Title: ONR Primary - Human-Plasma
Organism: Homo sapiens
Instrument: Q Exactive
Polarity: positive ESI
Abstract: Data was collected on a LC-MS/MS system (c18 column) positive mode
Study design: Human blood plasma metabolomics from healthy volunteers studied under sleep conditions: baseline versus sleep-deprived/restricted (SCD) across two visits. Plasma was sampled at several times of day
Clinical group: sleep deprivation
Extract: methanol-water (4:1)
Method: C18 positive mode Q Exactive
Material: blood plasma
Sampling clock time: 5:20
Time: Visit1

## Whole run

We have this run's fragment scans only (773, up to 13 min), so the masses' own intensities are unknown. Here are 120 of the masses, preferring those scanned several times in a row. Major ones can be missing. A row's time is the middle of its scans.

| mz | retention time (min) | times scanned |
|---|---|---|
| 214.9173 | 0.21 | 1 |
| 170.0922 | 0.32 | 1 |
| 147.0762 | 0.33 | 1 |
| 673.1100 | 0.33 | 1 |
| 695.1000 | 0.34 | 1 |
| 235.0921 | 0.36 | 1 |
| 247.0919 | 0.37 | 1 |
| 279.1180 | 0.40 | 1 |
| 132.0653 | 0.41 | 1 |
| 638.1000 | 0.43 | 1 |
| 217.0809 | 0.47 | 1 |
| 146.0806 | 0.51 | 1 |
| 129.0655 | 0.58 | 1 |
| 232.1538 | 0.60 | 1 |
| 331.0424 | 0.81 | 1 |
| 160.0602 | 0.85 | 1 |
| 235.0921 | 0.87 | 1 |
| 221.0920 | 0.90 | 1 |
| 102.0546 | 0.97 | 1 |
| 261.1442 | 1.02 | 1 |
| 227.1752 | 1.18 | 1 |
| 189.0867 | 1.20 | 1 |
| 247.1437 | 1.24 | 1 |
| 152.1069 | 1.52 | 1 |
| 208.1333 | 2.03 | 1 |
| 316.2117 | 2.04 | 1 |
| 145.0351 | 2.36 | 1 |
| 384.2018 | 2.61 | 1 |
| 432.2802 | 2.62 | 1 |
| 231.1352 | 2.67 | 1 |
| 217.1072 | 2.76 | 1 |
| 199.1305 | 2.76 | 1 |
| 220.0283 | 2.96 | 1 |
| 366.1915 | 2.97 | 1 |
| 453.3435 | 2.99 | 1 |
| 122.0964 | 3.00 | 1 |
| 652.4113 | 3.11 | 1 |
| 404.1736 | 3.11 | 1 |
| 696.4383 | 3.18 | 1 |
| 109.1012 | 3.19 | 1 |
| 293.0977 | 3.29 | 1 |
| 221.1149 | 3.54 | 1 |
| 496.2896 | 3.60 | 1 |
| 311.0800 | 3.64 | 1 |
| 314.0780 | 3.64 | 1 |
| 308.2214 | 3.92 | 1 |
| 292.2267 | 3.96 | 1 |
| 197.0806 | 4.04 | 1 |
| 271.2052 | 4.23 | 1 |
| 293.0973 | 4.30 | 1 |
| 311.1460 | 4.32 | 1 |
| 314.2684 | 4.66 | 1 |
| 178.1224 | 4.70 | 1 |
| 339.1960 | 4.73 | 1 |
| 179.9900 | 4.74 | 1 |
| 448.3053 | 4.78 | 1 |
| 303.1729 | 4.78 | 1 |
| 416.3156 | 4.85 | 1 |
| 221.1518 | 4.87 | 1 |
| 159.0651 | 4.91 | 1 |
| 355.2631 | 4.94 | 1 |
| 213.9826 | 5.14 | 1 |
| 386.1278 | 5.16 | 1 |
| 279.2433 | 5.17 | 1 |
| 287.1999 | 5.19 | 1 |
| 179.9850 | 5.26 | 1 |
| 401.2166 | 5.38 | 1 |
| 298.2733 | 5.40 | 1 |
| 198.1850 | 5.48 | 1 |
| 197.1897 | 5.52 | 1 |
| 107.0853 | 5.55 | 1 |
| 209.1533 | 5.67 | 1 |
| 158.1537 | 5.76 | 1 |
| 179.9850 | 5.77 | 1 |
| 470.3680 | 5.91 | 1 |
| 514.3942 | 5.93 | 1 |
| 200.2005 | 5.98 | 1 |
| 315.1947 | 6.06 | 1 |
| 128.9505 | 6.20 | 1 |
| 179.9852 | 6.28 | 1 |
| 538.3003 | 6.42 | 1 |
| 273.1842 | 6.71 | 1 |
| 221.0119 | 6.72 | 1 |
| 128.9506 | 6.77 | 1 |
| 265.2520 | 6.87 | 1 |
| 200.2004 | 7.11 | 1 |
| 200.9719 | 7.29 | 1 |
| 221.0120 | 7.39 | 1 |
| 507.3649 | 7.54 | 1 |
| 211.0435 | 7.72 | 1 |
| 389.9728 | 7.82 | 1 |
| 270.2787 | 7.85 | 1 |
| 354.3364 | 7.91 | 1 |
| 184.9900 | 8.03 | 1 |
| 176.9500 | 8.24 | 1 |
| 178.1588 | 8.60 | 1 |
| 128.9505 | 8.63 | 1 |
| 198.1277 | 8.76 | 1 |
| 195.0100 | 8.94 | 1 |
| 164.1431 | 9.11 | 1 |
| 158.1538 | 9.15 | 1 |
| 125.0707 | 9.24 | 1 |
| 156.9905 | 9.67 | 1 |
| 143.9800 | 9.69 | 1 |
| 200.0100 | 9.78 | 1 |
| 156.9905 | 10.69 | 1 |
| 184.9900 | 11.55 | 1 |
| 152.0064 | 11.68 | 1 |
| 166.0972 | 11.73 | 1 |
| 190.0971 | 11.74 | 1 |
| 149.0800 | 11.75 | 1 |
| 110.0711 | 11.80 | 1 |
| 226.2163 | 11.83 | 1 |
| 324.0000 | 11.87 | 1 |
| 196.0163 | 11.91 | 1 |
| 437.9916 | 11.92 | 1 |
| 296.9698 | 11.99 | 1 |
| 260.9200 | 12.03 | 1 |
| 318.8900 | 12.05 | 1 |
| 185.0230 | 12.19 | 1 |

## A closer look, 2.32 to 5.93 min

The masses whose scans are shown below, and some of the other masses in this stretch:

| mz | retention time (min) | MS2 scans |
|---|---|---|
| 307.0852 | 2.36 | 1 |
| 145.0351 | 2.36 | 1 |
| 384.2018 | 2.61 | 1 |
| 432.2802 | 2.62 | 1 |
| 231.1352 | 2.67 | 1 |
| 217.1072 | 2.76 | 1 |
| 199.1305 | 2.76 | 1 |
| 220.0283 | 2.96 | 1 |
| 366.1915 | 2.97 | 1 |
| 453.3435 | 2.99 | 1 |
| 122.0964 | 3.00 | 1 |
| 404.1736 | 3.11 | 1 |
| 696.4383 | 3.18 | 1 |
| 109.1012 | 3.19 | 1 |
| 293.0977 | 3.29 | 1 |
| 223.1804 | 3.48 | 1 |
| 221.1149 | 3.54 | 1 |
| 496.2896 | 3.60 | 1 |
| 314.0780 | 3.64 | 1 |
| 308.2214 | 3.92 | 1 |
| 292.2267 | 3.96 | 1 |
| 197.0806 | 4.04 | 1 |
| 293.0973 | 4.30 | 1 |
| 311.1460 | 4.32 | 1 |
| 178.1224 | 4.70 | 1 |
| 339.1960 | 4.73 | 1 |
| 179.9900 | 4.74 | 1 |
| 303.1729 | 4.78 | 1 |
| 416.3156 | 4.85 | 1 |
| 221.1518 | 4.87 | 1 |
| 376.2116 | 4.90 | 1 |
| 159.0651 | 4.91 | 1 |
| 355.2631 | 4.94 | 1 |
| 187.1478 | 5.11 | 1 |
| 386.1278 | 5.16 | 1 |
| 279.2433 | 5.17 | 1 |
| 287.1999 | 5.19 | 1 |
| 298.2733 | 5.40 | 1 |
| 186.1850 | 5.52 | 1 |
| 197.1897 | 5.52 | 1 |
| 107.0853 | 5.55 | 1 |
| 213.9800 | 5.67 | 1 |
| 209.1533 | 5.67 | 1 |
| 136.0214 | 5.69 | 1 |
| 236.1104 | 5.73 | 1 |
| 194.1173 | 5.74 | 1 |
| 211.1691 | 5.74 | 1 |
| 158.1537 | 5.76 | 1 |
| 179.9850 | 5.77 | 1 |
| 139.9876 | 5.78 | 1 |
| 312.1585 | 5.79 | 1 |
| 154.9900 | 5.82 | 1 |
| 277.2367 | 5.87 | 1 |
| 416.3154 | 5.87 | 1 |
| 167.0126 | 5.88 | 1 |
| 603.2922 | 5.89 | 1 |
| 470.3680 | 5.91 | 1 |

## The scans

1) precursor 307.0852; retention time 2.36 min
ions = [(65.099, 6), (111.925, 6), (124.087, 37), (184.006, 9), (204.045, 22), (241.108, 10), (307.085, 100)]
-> Likely formula C13H14N4O3S ([M+H]+, ion C13H15N4O3S+).
Fragment ions: 124.087 C6H10N3+; 184.006 C7H6NO3S+; 241.108 C13H13N4O+; 307.085 C13H15N4O3S+ precursor
Structure candidates for C13H14N4O3S [M+H]+, most likely first: Cc1cc(C)nc(NS(=O)(=O)c2ccc(NC=O)cc2)n1, p=0.45; formylsulfamethin, Cc1cc(NS(=O)(=O)c2ccc(NC=O)cc2)nc(C)n1, p=0.11; C=Nc1ccc(S(=O)(=O)Nc2nc(C)cc(C)n2)cc1O (in silico), p=0.03; none of these, p=0.41

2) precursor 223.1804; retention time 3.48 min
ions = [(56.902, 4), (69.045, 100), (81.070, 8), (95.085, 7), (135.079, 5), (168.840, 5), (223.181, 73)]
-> Likely formula C13H22N2O ([M+H]+, ion C13H23N2O+).
Fragment ions: 69.045 C3H5N2+; 81.070 C6H9+; 95.085 C7H11+; 135.079 C9H11O+; 223.181 C13H23N2O+ precursor
Structure candidates for C13H22N2O [M+H]+, most likely first: 1-imidazol-1-yldecan-1-one, CCCCCCCCCC(=O)n1ccnc1, p=0.09; 5-imidazol-1-yl-5-methyl-2-propan-2-ylcyclohexan-1-ol, CC(C)C1CCC(C)(n2ccnc2)CC1O, p=0.04; none of these, p=0.87

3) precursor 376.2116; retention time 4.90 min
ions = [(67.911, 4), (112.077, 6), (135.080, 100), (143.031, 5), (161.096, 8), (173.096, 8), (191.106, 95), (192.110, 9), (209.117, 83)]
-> The ion is C21H30NO5+.
Fragment ions: 135.080 C9H11O+; 161.096 C11H13O+; 173.096 C12H13O+; 191.106 C12H15O2+; 209.117 C12H17O3+

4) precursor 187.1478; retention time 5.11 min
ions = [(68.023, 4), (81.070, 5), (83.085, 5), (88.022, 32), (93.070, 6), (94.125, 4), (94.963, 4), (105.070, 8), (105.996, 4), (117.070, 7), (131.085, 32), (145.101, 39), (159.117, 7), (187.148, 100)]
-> The ion is C14H19+.
Fragment ions: 81.070 C6H9+; 83.085 C6H11+; 93.070 C7H9+; 105.070 C8H9+; 117.070 C9H9+; 131.085 C10H11+; 145.101 C11H13+; 159.117 C12H15+; 187.148 C14H19+ precursor

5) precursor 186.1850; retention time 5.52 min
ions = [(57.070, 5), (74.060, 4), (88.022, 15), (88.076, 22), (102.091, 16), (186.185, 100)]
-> Likely formula C11H23NO ([M+H]+, ion C11H24NO+).
Fragment ions: 57.070 C4H9+; 74.060 C3H8NO+; 88.076 C4H10NO+; 102.091 C5H12NO+; 186.185 C11H24NO+ precursor
Structure candidates for C11H23NO [M+H]+, most likely first: undecanamide, CCCCCCCCCCC(N)=O, p=0.42; none of these, p=0.58

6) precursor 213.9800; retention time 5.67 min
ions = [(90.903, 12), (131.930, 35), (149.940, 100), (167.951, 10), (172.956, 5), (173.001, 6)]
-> Likely inorganic or metal-containing ion.

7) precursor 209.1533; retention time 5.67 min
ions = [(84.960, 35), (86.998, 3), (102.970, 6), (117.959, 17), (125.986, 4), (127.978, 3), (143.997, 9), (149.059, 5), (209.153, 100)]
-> Ion formula probably C13H21O2+. This scan alone may not settle the call.

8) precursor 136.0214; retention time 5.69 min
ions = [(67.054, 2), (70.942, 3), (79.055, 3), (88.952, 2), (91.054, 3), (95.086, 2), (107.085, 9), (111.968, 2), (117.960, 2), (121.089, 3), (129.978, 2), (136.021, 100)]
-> Likely inorganic or metal-containing ion. This scan alone may not settle the call.

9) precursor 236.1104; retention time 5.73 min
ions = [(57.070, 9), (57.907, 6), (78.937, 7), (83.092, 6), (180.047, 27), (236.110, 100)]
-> Likely formula C13H17NOS ([M+H]+, ion C13H18NOS+).
Fragment ions: 57.070 C4H9+; 180.047 C9H10NOS+; 236.110 C13H18NOS+ precursor
Structure candidates for C13H17NOS [M+H]+, most likely first: S-phenyl 1-tert-butylaziridine-2-carbothioate, CC(C)(C)N1CC1C(=O)Sc1ccccc1, p=0.12; none of these, p=0.88

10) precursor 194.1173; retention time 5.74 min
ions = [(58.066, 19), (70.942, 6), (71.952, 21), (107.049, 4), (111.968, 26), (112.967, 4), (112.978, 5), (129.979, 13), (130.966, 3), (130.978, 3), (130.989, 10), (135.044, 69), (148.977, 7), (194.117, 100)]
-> [M]+ of C11H16NO2; best candidate, uncertain: (4-carboxyphenyl)methyl-trimethylazanium, C[N+](C)(C)Cc1ccc(C(=O)O)cc1.
Fragment ions: 58.066 C3H8N+; 107.049 C7H7O+; 135.044 C8H7O2+; 194.117 C11H16NO2+ precursor
Structure candidates for C11H16NO2 [M]+, most likely first: (4-carboxyphenyl)methyl-trimethylazanium, C[N+](C)(C)Cc1ccc(C(=O)O)cc1, p=0.53; none of these, p=0.47

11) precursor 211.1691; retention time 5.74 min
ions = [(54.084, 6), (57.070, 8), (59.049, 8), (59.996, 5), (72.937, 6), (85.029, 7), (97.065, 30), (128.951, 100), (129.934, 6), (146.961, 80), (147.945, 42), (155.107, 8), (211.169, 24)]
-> The ion is C13H23O2+. This scan alone may not settle the call. Some main peaks are unassigned, so the spectrum may be mixed.

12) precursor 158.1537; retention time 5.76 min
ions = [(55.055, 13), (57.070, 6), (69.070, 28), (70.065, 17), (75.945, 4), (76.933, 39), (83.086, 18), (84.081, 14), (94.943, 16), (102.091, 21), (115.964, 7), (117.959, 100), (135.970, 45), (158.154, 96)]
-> Likely formula C9H19NO ([M+H]+, ion C9H20NO+).

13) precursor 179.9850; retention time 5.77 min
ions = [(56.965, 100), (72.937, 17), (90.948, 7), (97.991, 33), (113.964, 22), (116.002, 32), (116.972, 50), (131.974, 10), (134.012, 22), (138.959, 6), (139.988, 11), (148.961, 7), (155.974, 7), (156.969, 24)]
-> Likely inorganic or metal-containing ion.

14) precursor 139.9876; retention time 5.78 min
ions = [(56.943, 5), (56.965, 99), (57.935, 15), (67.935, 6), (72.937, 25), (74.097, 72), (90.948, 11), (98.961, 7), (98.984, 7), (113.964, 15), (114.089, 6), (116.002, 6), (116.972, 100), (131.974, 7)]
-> Likely inorganic or metal-containing ion.

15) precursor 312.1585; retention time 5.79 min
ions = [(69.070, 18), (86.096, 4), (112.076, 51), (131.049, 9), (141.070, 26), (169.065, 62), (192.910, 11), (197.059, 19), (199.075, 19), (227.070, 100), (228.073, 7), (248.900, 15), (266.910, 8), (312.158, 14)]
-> Likely Piperettine, O=C(C=CC=CC=Cc1ccc2c(c1)OCO2)N1CCCCC1 (C19H21NO3, [M+H]+). Class: Benzodioxoles.
Fragment ions: 69.070 C5H9+; 86.096 C5H12N+ (*N1CCCCC1); 112.076 C6H10NO+ (*C(=O)N1CCCCC1); 131.049 C9H7O+; 141.070 C11H9+; 169.065 C12H9O+; 197.059 C13H9O2+; 199.075 C13H11O2+ (*C=CC=CC=Cc1ccc2c(c1)OCO2); 227.070 C14H11O3+ (*C(=O)C=CC=CC=Cc1ccc2c(c1)OCO2); 312.158 C19H22NO3+ precursor
Structure candidates for C19H21NO3 [M+H]+, most likely first: Piperettine, O=C(C=CC=CC=Cc1ccc2c(c1)OCO2)N1CCCCC1, p=0.71; none of these, p=0.29

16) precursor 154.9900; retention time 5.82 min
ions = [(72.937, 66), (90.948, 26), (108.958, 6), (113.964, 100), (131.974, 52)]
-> Likely inorganic or metal-containing ion.

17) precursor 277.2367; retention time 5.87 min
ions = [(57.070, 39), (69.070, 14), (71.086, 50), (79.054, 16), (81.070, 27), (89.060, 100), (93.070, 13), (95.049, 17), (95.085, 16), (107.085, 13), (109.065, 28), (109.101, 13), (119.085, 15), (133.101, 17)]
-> [M+H]+ of C15H32O4; best candidate, uncertain: 2-[2-(2-nonoxyethoxy)ethoxy]ethanol, CCCCCCCCCOCCOCCOCCO.
Fragment ions: 57.070 C4H9+; 69.070 C5H9+; 71.086 C5H11+; 79.054 C6H7+; 81.070 C6H9+; 93.070 C7H9+; 95.049 C6H7O+; 95.085 C7H11+; 107.085 C8H11+; 109.065 C7H9O+; 109.101 C8H13+; 119.085 C9H11+; 133.101 C10H13+
Structure candidates for C15H32O4 [M+H]+, most likely first: 2-[2-(2-nonoxyethoxy)ethoxy]ethanol, CCCCCCCCCOCCOCCOCCO, p=0.63; none of these, p=0.37

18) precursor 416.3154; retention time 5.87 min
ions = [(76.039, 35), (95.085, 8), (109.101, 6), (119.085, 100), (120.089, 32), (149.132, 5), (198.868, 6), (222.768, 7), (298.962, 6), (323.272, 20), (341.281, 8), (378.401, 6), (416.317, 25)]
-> Likely Glycolithocholic acid, CC(CCC(=O)NCC(=O)O)C1CCC2C3CCC4CC(O)CCC4(C)C3CCC12C (C26H43NO4, [M+H-H2O]+).
Fragment ions: 76.039 C2H6NO2+; 95.085 C7H11+; 109.101 C8H13+; 119.085 C9H11+; 149.132 C11H17+; 323.272 C24H35+; 416.317 C26H42NO3+ precursor
Structure candidates for C26H43NO4 [M+H-H2O]+, most likely first: Glycolithocholic acid, CC(CCC(=O)NCC(=O)O)C1CCC2C3CCC4CC(O)CCC4(C)C3CCC12C, p=0.82; none of these, p=0.18

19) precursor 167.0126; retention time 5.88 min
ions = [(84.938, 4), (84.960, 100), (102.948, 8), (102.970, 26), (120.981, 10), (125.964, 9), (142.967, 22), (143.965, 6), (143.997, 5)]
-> Likely inorganic or metal-containing ion.

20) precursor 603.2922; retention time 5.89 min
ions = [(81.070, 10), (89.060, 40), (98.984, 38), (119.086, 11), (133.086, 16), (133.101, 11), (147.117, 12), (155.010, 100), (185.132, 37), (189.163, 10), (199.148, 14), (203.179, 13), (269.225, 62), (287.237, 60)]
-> Ion formula probably C29H48O11P+.
Fragment ions: 81.070 C6H9+; 89.060 C4H9O2+; 98.984 H4O4P+; 119.086 C9H11+; 133.086 C6H13O3+; 133.101 C10H13+; 147.117 C11H15+; 155.010 C3H8O5P+; 185.132 C14H17+; 189.163 C14H21+; 199.148 C15H19+; 203.179 C15H23+; 269.225 C20H29+; 287.237 C20H31O+

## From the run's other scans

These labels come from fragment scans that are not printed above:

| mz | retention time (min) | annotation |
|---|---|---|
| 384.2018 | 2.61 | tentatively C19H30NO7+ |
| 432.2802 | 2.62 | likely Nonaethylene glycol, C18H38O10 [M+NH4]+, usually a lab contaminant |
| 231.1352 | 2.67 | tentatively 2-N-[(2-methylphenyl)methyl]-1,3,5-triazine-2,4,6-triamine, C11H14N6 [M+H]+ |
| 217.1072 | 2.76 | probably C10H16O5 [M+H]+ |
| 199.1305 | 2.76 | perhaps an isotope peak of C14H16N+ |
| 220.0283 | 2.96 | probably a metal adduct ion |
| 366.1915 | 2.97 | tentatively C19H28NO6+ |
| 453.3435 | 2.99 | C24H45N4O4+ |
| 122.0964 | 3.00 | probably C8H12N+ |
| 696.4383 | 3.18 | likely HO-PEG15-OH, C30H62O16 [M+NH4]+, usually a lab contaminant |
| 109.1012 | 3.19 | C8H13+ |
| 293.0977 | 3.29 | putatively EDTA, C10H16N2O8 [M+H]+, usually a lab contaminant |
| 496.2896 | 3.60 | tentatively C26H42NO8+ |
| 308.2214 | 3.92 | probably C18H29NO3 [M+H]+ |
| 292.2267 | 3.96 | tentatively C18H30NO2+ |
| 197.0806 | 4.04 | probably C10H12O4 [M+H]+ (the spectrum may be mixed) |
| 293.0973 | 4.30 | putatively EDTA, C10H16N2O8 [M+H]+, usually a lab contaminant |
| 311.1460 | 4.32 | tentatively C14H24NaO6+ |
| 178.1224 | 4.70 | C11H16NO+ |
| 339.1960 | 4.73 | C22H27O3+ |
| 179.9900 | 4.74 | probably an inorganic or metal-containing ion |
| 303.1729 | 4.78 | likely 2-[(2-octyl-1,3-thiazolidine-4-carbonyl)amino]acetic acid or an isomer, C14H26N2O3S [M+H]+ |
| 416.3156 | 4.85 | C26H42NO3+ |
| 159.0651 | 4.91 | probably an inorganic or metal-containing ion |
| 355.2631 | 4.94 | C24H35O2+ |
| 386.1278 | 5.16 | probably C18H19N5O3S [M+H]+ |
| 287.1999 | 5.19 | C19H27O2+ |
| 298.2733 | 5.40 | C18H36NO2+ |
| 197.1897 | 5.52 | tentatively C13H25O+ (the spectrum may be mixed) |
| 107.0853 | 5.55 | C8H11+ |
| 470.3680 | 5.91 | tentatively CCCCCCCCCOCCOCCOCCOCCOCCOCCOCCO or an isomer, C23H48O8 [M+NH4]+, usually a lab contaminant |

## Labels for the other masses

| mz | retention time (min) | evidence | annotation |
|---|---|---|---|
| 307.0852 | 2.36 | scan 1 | probably C13H14N4O3S [M+H]+ |
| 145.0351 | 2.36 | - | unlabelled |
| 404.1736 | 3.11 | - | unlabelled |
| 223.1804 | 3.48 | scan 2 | probably C13H22N2O [M+H]+ |
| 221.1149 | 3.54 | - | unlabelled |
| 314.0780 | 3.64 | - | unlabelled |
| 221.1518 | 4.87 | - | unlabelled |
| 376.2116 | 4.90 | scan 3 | C21H30NO5+ |
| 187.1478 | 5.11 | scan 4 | C14H19+ |
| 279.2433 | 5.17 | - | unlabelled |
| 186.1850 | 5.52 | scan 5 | probably C11H23NO [M+H]+ |
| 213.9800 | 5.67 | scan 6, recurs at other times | probably an inorganic or metal-containing ion (perhaps background, or a peak's tail) |
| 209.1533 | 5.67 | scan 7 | tentatively C13H21O2+ |
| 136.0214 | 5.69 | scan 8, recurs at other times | probably an inorganic or metal-containing ion (perhaps background, or a peak's tail) |
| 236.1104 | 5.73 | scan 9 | probably C13H17NOS [M+H]+ |
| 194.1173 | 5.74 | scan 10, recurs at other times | tentatively (4-carboxyphenyl)methyl-trimethylazanium, C11H16NO2 [M]+, usually a lab contaminant (perhaps background, or a peak's tail) |
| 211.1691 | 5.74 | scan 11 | probably C13H23O2+ (the spectrum may be mixed) |
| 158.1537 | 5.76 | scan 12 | probably C9H19NO [M+H]+ |
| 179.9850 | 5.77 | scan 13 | probably an inorganic or metal-containing ion |
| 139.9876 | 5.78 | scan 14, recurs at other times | probably an inorganic or metal-containing ion (perhaps background, or a peak's tail) |
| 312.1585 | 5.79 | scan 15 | likely Piperettine, C19H21NO3 [M+H]+ |
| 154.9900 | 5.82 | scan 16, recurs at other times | probably an inorganic or metal-containing ion (perhaps background, or a peak's tail) |
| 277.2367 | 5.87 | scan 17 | tentatively 2-[2-(2-nonoxyethoxy)ethoxy]ethanol, C15H32O4 [M+H]+, usually a lab contaminant |
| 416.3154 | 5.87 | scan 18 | likely Glycolithocholic acid, C26H43NO4 [M+H-H2O]+ |
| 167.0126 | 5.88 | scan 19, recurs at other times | probably an inorganic or metal-containing ion (perhaps background, or a peak's tail) |
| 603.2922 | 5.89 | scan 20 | tentatively C29H48O11P+ |